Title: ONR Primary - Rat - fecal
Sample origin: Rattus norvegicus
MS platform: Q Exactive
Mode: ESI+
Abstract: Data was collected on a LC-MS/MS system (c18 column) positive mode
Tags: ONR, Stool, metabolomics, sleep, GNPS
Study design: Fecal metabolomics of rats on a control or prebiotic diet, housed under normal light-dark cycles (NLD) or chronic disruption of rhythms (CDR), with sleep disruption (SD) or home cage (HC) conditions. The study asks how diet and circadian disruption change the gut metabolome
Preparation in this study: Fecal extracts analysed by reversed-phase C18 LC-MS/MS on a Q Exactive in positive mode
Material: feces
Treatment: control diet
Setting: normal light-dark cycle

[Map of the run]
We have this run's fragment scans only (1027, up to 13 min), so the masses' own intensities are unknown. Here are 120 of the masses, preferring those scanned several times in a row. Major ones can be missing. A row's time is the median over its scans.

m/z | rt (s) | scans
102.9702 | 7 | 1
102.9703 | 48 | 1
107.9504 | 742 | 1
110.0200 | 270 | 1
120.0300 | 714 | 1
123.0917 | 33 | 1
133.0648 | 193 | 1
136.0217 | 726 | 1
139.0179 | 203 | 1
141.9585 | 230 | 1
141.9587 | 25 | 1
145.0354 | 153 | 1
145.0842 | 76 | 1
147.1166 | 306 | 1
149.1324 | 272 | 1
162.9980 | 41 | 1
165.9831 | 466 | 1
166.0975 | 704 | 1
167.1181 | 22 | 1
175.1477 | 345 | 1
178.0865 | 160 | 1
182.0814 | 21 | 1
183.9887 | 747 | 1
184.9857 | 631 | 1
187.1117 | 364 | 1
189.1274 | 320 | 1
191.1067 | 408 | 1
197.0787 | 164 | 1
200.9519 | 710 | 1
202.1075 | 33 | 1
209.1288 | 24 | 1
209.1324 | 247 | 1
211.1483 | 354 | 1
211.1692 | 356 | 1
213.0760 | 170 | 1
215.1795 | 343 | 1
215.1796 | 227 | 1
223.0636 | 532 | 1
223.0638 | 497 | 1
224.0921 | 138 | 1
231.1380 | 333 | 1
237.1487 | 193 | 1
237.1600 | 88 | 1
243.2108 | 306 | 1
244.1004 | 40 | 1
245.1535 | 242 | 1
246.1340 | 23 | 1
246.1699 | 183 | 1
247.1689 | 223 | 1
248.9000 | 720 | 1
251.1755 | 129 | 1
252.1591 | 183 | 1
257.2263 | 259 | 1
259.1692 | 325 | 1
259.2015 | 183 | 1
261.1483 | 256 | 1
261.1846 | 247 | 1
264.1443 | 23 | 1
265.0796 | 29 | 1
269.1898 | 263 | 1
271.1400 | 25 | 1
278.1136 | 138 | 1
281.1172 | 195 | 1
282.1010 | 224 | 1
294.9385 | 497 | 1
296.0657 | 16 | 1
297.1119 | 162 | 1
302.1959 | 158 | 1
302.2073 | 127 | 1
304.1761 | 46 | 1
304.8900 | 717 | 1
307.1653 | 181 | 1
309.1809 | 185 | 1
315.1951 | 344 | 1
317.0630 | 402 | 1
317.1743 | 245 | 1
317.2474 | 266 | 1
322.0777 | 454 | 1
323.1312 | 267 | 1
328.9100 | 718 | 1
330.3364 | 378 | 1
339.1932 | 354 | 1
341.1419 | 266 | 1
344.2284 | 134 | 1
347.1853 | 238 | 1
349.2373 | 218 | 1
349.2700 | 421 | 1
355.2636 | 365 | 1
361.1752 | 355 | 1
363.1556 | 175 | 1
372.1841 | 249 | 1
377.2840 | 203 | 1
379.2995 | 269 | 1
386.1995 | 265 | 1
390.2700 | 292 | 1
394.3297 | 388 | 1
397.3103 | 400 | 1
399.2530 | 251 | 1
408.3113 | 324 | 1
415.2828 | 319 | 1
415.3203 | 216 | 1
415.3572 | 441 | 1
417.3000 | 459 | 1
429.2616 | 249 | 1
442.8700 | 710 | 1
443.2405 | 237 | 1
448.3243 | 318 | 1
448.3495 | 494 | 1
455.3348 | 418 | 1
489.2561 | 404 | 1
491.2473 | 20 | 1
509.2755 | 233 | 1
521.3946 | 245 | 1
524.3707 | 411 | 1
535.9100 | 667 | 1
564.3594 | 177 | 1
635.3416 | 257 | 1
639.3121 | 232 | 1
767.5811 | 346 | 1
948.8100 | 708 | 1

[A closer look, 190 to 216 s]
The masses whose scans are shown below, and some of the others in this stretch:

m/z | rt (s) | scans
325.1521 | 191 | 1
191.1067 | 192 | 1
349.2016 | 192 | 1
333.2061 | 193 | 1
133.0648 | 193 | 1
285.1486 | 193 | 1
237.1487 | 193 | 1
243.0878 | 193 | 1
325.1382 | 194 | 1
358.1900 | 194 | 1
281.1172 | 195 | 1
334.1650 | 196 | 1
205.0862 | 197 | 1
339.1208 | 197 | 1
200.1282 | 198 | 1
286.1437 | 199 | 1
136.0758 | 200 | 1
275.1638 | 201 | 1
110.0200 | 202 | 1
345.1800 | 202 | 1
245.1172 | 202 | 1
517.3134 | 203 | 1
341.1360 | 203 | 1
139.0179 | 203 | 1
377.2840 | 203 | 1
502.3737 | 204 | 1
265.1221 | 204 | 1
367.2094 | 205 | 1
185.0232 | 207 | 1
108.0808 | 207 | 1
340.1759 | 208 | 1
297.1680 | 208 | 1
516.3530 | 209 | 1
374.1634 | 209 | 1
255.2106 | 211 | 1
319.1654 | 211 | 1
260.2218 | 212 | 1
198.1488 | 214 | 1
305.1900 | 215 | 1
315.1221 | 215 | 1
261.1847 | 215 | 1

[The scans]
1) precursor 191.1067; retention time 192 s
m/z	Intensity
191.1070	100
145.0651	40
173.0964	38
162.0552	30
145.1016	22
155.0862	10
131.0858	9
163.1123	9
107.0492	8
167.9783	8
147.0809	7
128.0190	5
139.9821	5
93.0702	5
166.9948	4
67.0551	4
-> Composition C12H15O2+; not identified further.
Peak assignments:
  67.0551 = C5H7+
  93.0702 = C7H9+
  107.0492 = C7H7O+
  131.0858 = C10H11+
  145.0651 = C10H9O+
  145.1016 = C11H13+
  147.0809 = C10H11O+
  155.0862 = C12H11+
  163.1123 = C11H15O+
  173.0964 = C12H13O+
  191.1070 = C12H15O2+ precursor

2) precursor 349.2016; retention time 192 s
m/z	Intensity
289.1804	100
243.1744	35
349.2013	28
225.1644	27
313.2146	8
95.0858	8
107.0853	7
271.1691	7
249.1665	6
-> Ion C20H29O5+, likely [M+H]+ of C20H28O5; structure open.
Possible structures for C20H28O5 [M+H]+ (probability):
  Gibberellin A53, C=C1CC23CC1(O)CCC2C1(C)CCCC(C)(C(=O)O)C1C3C(=O)O, p=0.18
  CC(=O)OC1CCC2(C)C(C1)CC1OC3OC(=O)C4(C)CCC2C1C34, p=0.07
  something else, p=0.75
Peak assignments:
  95.0858 = C7H11+
  107.0853 = C8H11+
  225.1644 = C17H21+
  243.1744 = C17H23O+
  271.1691 = C18H23O2+
  289.1804 = C18H25O3+
  349.2013 = C20H29O5+ precursor

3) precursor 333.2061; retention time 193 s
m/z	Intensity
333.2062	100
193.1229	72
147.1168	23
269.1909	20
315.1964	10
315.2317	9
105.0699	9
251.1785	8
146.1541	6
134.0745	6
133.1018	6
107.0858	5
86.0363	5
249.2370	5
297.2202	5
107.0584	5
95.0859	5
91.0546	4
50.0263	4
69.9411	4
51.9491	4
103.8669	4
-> Composition C20H29O4+; not identified further.
Peak assignments:
  91.0546 = C7H7+
  95.0859 = C7H11+
  105.0699 = C8H9+
  107.0858 = C8H11+
  133.1018 = C10H13+
  147.1168 = C11H15+
  193.1229 = C12H17O2+
  269.1909 = C19H25O+
  315.1964 = C20H27O3+
  333.2062 = C20H29O4+ precursor

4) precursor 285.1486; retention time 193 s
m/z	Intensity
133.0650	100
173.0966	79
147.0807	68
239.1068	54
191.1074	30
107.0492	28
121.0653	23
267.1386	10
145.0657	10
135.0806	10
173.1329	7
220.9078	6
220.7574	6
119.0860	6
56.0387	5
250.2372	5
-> Composition C18H21O3+; not identified further.
Peak assignments:
  107.0492 = C7H7O+
  119.0860 = C9H11+
  121.0653 = C8H9O+
  133.0650 = C9H9O+
  135.0806 = C9H11O+
  145.0657 = C10H9O+
  147.0807 = C10H11O+
  173.0966 = C12H13O+
  173.1329 = C13H17+
  191.1074 = C12H15O2+
  239.1068 = C16H15O2+
  267.1386 = C18H19O2+

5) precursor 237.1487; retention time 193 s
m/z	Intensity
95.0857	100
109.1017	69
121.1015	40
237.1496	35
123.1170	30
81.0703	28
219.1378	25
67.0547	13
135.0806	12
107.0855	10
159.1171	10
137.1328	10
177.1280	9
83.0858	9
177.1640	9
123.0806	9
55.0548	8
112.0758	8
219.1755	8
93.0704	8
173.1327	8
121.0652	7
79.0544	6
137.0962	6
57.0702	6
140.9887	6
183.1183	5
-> Composition C14H21O3+; not identified further.
Peak assignments:
  55.0548 = C4H7+
  57.0702 = C4H9+
  67.0547 = C5H7+
  79.0544 = C6H7+
  81.0703 = C6H9+
  83.0858 = C6H11+
  93.0704 = C7H9+
  95.0857 = C7H11+
  107.0855 = C8H11+
  109.1017 = C8H13+
  121.0652 = C8H9O+
  121.1015 = C9H13+
  123.0806 = C8H11O+
  123.1170 = C9H15+
  135.0806 = C9H11O+
  137.0962 = C9H13O+
  137.1328 = C10H17+
  159.1171 = C12H15+
  173.1327 = C13H17+
  177.1280 = C12H17O+
  219.1378 = C14H19O2+
  237.1496 = C14H21O3+ precursor

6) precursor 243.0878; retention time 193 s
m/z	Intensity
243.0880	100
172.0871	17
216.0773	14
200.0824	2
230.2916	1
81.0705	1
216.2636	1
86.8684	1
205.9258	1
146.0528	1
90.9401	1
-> C12H10N4O2, seen as [M+H]+; assigned to lumichrome, Cc1cc2nc3[nH]c(=O)[nH]c(=O)c3nc2cc1C. Likely class: Pteridines and derivatives.
Possible structures for C12H10N4O2 [M+H]+ (probability):
  lumichrome, Cc1cc2nc3[nH]c(=O)[nH]c(=O)c3nc2cc1C, p=0.92
  something else, p=0.08
Peak assignments:
  172.0871 = C10H10N3+
  200.0824 = C11H10N3O+
  216.0773 = C11H10N3O2+
  243.0880 = C12H11N4O2+ precursor

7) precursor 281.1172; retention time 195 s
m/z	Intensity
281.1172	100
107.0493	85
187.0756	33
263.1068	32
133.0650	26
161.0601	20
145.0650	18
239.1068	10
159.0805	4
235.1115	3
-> Composition C18H17O3+; not identified further.
Peak assignments:
  107.0493 = C7H7O+
  133.0650 = C9H9O+
  145.0650 = C10H9O+
  159.0805 = C11H11O+
  161.0601 = C10H9O2+
  187.0756 = C12H11O2+
  239.1068 = C16H15O2+
  263.1068 = C18H15O2+
  281.1172 = C18H17O3+ precursor

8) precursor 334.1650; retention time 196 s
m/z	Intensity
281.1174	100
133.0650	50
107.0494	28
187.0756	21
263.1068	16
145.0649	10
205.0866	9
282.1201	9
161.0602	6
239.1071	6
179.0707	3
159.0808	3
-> Composition C18H24NO5+; not identified further.
Peak assignments:
  107.0494 = C7H7O+
  133.0650 = C9H9O+
  145.0649 = C10H9O+
  161.0602 = C10H9O2+
  187.0756 = C12H11O2+
  205.0866 = C12H13O3+
  239.1071 = C16H15O2+
  263.1068 = C18H15O2+
  281.1174 = C18H17O3+

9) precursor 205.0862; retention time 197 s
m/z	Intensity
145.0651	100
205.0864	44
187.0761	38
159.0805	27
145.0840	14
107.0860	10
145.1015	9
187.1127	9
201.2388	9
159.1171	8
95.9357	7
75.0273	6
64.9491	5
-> Composition C12H13O3+; not identified further.
Possible structures for C12H12O3 [M+H]+ (probability):
  3-(3-oxo-1,2-dihydroinden-5-yl)propanoic acid, O=C(O)CCc1ccc2c(c1)C(=O)CC2, p=0.04
  2-(6-methyl-3-oxo-1,2-dihydroinden-1-yl)acetic acid, Cc1ccc2c(c1)C(CC(=O)O)CC2=O, p=0.04
  2-(5-methyl-3-oxo-1,2-dihydroinden-1-yl)acetic acid, Cc1ccc2c(c1)C(=O)CC2CC(=O)O, p=0.03
  something else, p=0.89
Peak assignments:
  107.0860 = C8H11+
  145.0651 = C10H9O+
  159.0805 = C11H11O+
  187.0761 = C12H11O2+
  205.0864 = C12H13O3+ precursor

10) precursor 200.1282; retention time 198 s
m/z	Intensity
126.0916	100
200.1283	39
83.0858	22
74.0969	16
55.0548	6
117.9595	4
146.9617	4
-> Composition C10H18NO3+; not identified further.
Peak assignments:
  55.0548 = C4H7+
  74.0969 = C4H12N+
  83.0858 = C6H11+
  126.0916 = C7H12NO+
  200.1283 = C10H18NO3+ precursor

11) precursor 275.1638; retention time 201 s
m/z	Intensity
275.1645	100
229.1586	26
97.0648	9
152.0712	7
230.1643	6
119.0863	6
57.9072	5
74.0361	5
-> Ion formula probably C17H23O3+.
Peak assignments:
  97.0648 = C6H9O+
  119.0863 = C9H11+
  229.1586 = C16H21O+
  275.1645 = C17H23O3+ precursor

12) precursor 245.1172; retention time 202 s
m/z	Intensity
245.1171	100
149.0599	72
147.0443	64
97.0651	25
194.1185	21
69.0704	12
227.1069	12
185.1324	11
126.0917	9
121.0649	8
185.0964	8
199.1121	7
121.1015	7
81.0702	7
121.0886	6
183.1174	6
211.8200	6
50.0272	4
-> Composition C15H17O3+; not identified further.
Peak assignments:
  69.0704 = C5H9+
  81.0702 = C6H9+
  97.0651 = C6H9O+
  121.0649 = C8H9O+
  121.1015 = C9H13+
  147.0443 = C9H7O2+
  149.0599 = C9H9O2+
  183.1174 = C14H15+
  185.0964 = C13H13O+
  199.1121 = C14H15O+
  227.1069 = C15H15O2+
  245.1171 = C15H17O3+ precursor

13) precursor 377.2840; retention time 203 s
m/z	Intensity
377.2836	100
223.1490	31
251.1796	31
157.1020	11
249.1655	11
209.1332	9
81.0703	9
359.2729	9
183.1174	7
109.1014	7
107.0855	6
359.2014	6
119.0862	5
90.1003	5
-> Composition C27H37O+; not identified further. Likely class: Steroids and steroid derivatives.
Peak assignments:
  81.0703 = C6H9+
  107.0855 = C8H11+
  109.1014 = C8H13+
  119.0862 = C9H11+
  157.1020 = C12H13+
  183.1174 = C14H15+
  209.1332 = C16H17+
  223.1490 = C17H19+
  251.1796 = C19H23+
  359.2729 = C27H35+
  377.2836 = C27H37O+ precursor

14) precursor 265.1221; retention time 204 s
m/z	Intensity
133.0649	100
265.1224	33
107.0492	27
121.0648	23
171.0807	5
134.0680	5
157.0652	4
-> Composition C18H17O2+; not identified further.
Peak assignments:
  107.0492 = C7H7O+
  121.0648 = C8H9O+
  133.0649 = C9H9O+
  157.0652 = C11H9O+
  171.0807 = C12H11O+
  265.1224 = C18H17O2+ precursor

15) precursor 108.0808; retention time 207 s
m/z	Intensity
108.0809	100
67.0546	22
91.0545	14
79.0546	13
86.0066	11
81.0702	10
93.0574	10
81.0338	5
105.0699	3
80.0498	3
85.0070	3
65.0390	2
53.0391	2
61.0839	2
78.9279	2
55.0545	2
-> Composition C7H10N+; not identified further.
Peak assignments:
  53.0391 = C4H5+
  55.0545 = C4H7+
  65.0390 = C5H5+
  67.0546 = C5H7+
  79.0546 = C6H7+
  80.0498 = C5H6N+
  81.0702 = C6H9+
  91.0545 = C7H7+
  93.0574 = C6H7N+•
  108.0809 = C7H10N+ precursor

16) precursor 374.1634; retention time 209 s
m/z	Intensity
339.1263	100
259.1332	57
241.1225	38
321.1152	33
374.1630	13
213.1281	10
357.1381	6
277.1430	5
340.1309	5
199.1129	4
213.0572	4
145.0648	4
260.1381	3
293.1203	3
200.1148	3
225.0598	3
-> Ion C17H28NO6S+, likely [M+NH4]+ of C17H24O6S; structure open.
Peak assignments:
  199.1129 = C14H15O+
  213.1281 = C15H17O+
  241.1225 = C16H17O2+
  259.1332 = C16H19O3+
  277.1430 = C16H21O4+
  321.1152 = C17H21O4S+
  339.1263 = C17H23O5S+
  357.1381 = C17H25O6S+
  374.1630 = C17H28NO6S+ precursor

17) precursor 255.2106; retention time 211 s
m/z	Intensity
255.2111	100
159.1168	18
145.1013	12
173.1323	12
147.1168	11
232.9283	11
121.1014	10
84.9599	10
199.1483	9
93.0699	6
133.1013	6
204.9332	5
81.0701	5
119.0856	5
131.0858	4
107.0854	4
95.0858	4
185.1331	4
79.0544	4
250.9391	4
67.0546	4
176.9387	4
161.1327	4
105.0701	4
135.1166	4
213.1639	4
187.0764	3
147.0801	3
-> Composition C19H27+; not identified further.
Possible structures for C19H30O2 [M+H-2H2O]+ (probability):
  CC12C=CCC1C1C(O)CC3CC(O)CCC3(C)C1CC2, p=0.08
  CC12C=CC3C(CCC4CC(O)CCC43C)C1CCC2O, p=0.05
  Cetadiol, CC12CCC3C(CC=C4CC(O)CCC43C)C1CC(O)C2, p=0.03
  something else, p=0.84
Peak assignments:
  67.0546 = C5H7+
  79.0544 = C6H7+
  81.0701 = C6H9+
  93.0699 = C7H9+
  95.0858 = C7H11+
  105.0701 = C8H9+
  107.0854 = C8H11+
  119.0856 = C9H11+
  121.1014 = C9H13+
  131.0858 = C10H11+
  133.1013 = C10H13+
  135.1166 = C10H15+
  145.1013 = C11H13+
  147.1168 = C11H15+
  159.1168 = C12H15+
  161.1327 = C12H17+
  173.1323 = C13H17+
  185.1331 = C14H17+
  199.1483 = C15H19+
  213.1639 = C16H21+
  255.2111 = C19H27+ precursor

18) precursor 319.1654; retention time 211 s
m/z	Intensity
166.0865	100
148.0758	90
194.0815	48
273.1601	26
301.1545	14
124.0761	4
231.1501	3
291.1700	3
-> Ion C17H23N2O4+, likely [M+H]+ of C17H22N2O4; structure open.
Peak assignments:
  148.0758 = C9H10NO+
  166.0865 = C9H12NO2+
  194.0815 = C10H12NO3+
  273.1601 = C16H21N2O2+
  301.1545 = C17H21N2O3+

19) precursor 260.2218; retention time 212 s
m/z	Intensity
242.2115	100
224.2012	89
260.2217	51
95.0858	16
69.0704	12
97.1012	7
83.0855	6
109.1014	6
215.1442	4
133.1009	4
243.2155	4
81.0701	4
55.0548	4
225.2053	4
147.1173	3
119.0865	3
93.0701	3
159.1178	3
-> Ion C14H30NO3+, likely [M+H]+ of C14H29NO3; structure open. Likely class: Fatty Acyls.
Peak assignments:
  69.0704 = C5H9+
  83.0855 = C6H11+
  95.0858 = C7H11+
  97.1012 = C7H13+
  109.1014 = C8H13+
  133.1009 = C10H13+
  224.2012 = C14H26NO+
  242.2115 = C14H28NO2+
  260.2217 = C14H30NO3+ precursor

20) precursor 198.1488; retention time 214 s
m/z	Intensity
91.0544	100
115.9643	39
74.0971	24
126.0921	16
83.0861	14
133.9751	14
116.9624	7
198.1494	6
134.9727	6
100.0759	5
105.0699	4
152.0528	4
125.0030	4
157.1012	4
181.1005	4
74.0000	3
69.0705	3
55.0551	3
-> Composition C11H20NO2+; not identified further.
Peak assignments:
  74.0971 = C4H12N+
  83.0861 = C6H11+
  91.0544 = C7H7+
  100.0759 = C5H10NO+
  105.0699 = C8H9+
  126.0921 = C7H12NO+
  198.1494 = C11H20NO2+ precursor

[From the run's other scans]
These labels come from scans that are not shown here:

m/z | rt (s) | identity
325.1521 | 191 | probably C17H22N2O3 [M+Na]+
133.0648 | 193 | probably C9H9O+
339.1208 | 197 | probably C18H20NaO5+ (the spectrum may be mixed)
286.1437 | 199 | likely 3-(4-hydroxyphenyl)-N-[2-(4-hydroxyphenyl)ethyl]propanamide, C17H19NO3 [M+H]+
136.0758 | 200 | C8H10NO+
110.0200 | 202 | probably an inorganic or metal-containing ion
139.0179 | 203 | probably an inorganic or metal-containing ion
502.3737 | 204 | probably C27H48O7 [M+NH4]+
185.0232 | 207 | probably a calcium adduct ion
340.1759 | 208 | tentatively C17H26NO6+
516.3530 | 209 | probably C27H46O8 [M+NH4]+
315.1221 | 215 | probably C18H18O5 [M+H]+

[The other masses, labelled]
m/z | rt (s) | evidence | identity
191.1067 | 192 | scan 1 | C12H15O2+
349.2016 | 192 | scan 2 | probably C20H28O5 [M+H]+
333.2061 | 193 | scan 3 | C20H29O4+
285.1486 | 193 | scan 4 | C18H21O3+
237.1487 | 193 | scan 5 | C14H21O3+
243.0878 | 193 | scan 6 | lumichrome, C12H10N4O2 [M+H]+
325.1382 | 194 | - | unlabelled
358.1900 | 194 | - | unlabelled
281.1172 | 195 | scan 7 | C18H17O3+
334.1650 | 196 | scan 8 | C18H24NO5+
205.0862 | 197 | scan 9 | C12H13O3+
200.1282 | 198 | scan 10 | C10H18NO3+
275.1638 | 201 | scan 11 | tentatively C17H23O3+
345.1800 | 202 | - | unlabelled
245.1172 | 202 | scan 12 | C15H17O3+
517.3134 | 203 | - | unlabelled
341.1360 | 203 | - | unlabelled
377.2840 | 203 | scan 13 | C27H37O+
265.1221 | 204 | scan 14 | C18H17O2+
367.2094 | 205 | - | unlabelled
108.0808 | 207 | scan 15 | C7H10N+
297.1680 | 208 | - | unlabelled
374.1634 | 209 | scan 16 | probably C17H24O6S [M+NH4]+
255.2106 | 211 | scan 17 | C19H27+
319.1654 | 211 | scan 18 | probably C17H22N2O4 [M+H]+
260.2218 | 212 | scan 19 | probably C14H29NO3 [M+H]+
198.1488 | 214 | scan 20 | C11H20NO2+
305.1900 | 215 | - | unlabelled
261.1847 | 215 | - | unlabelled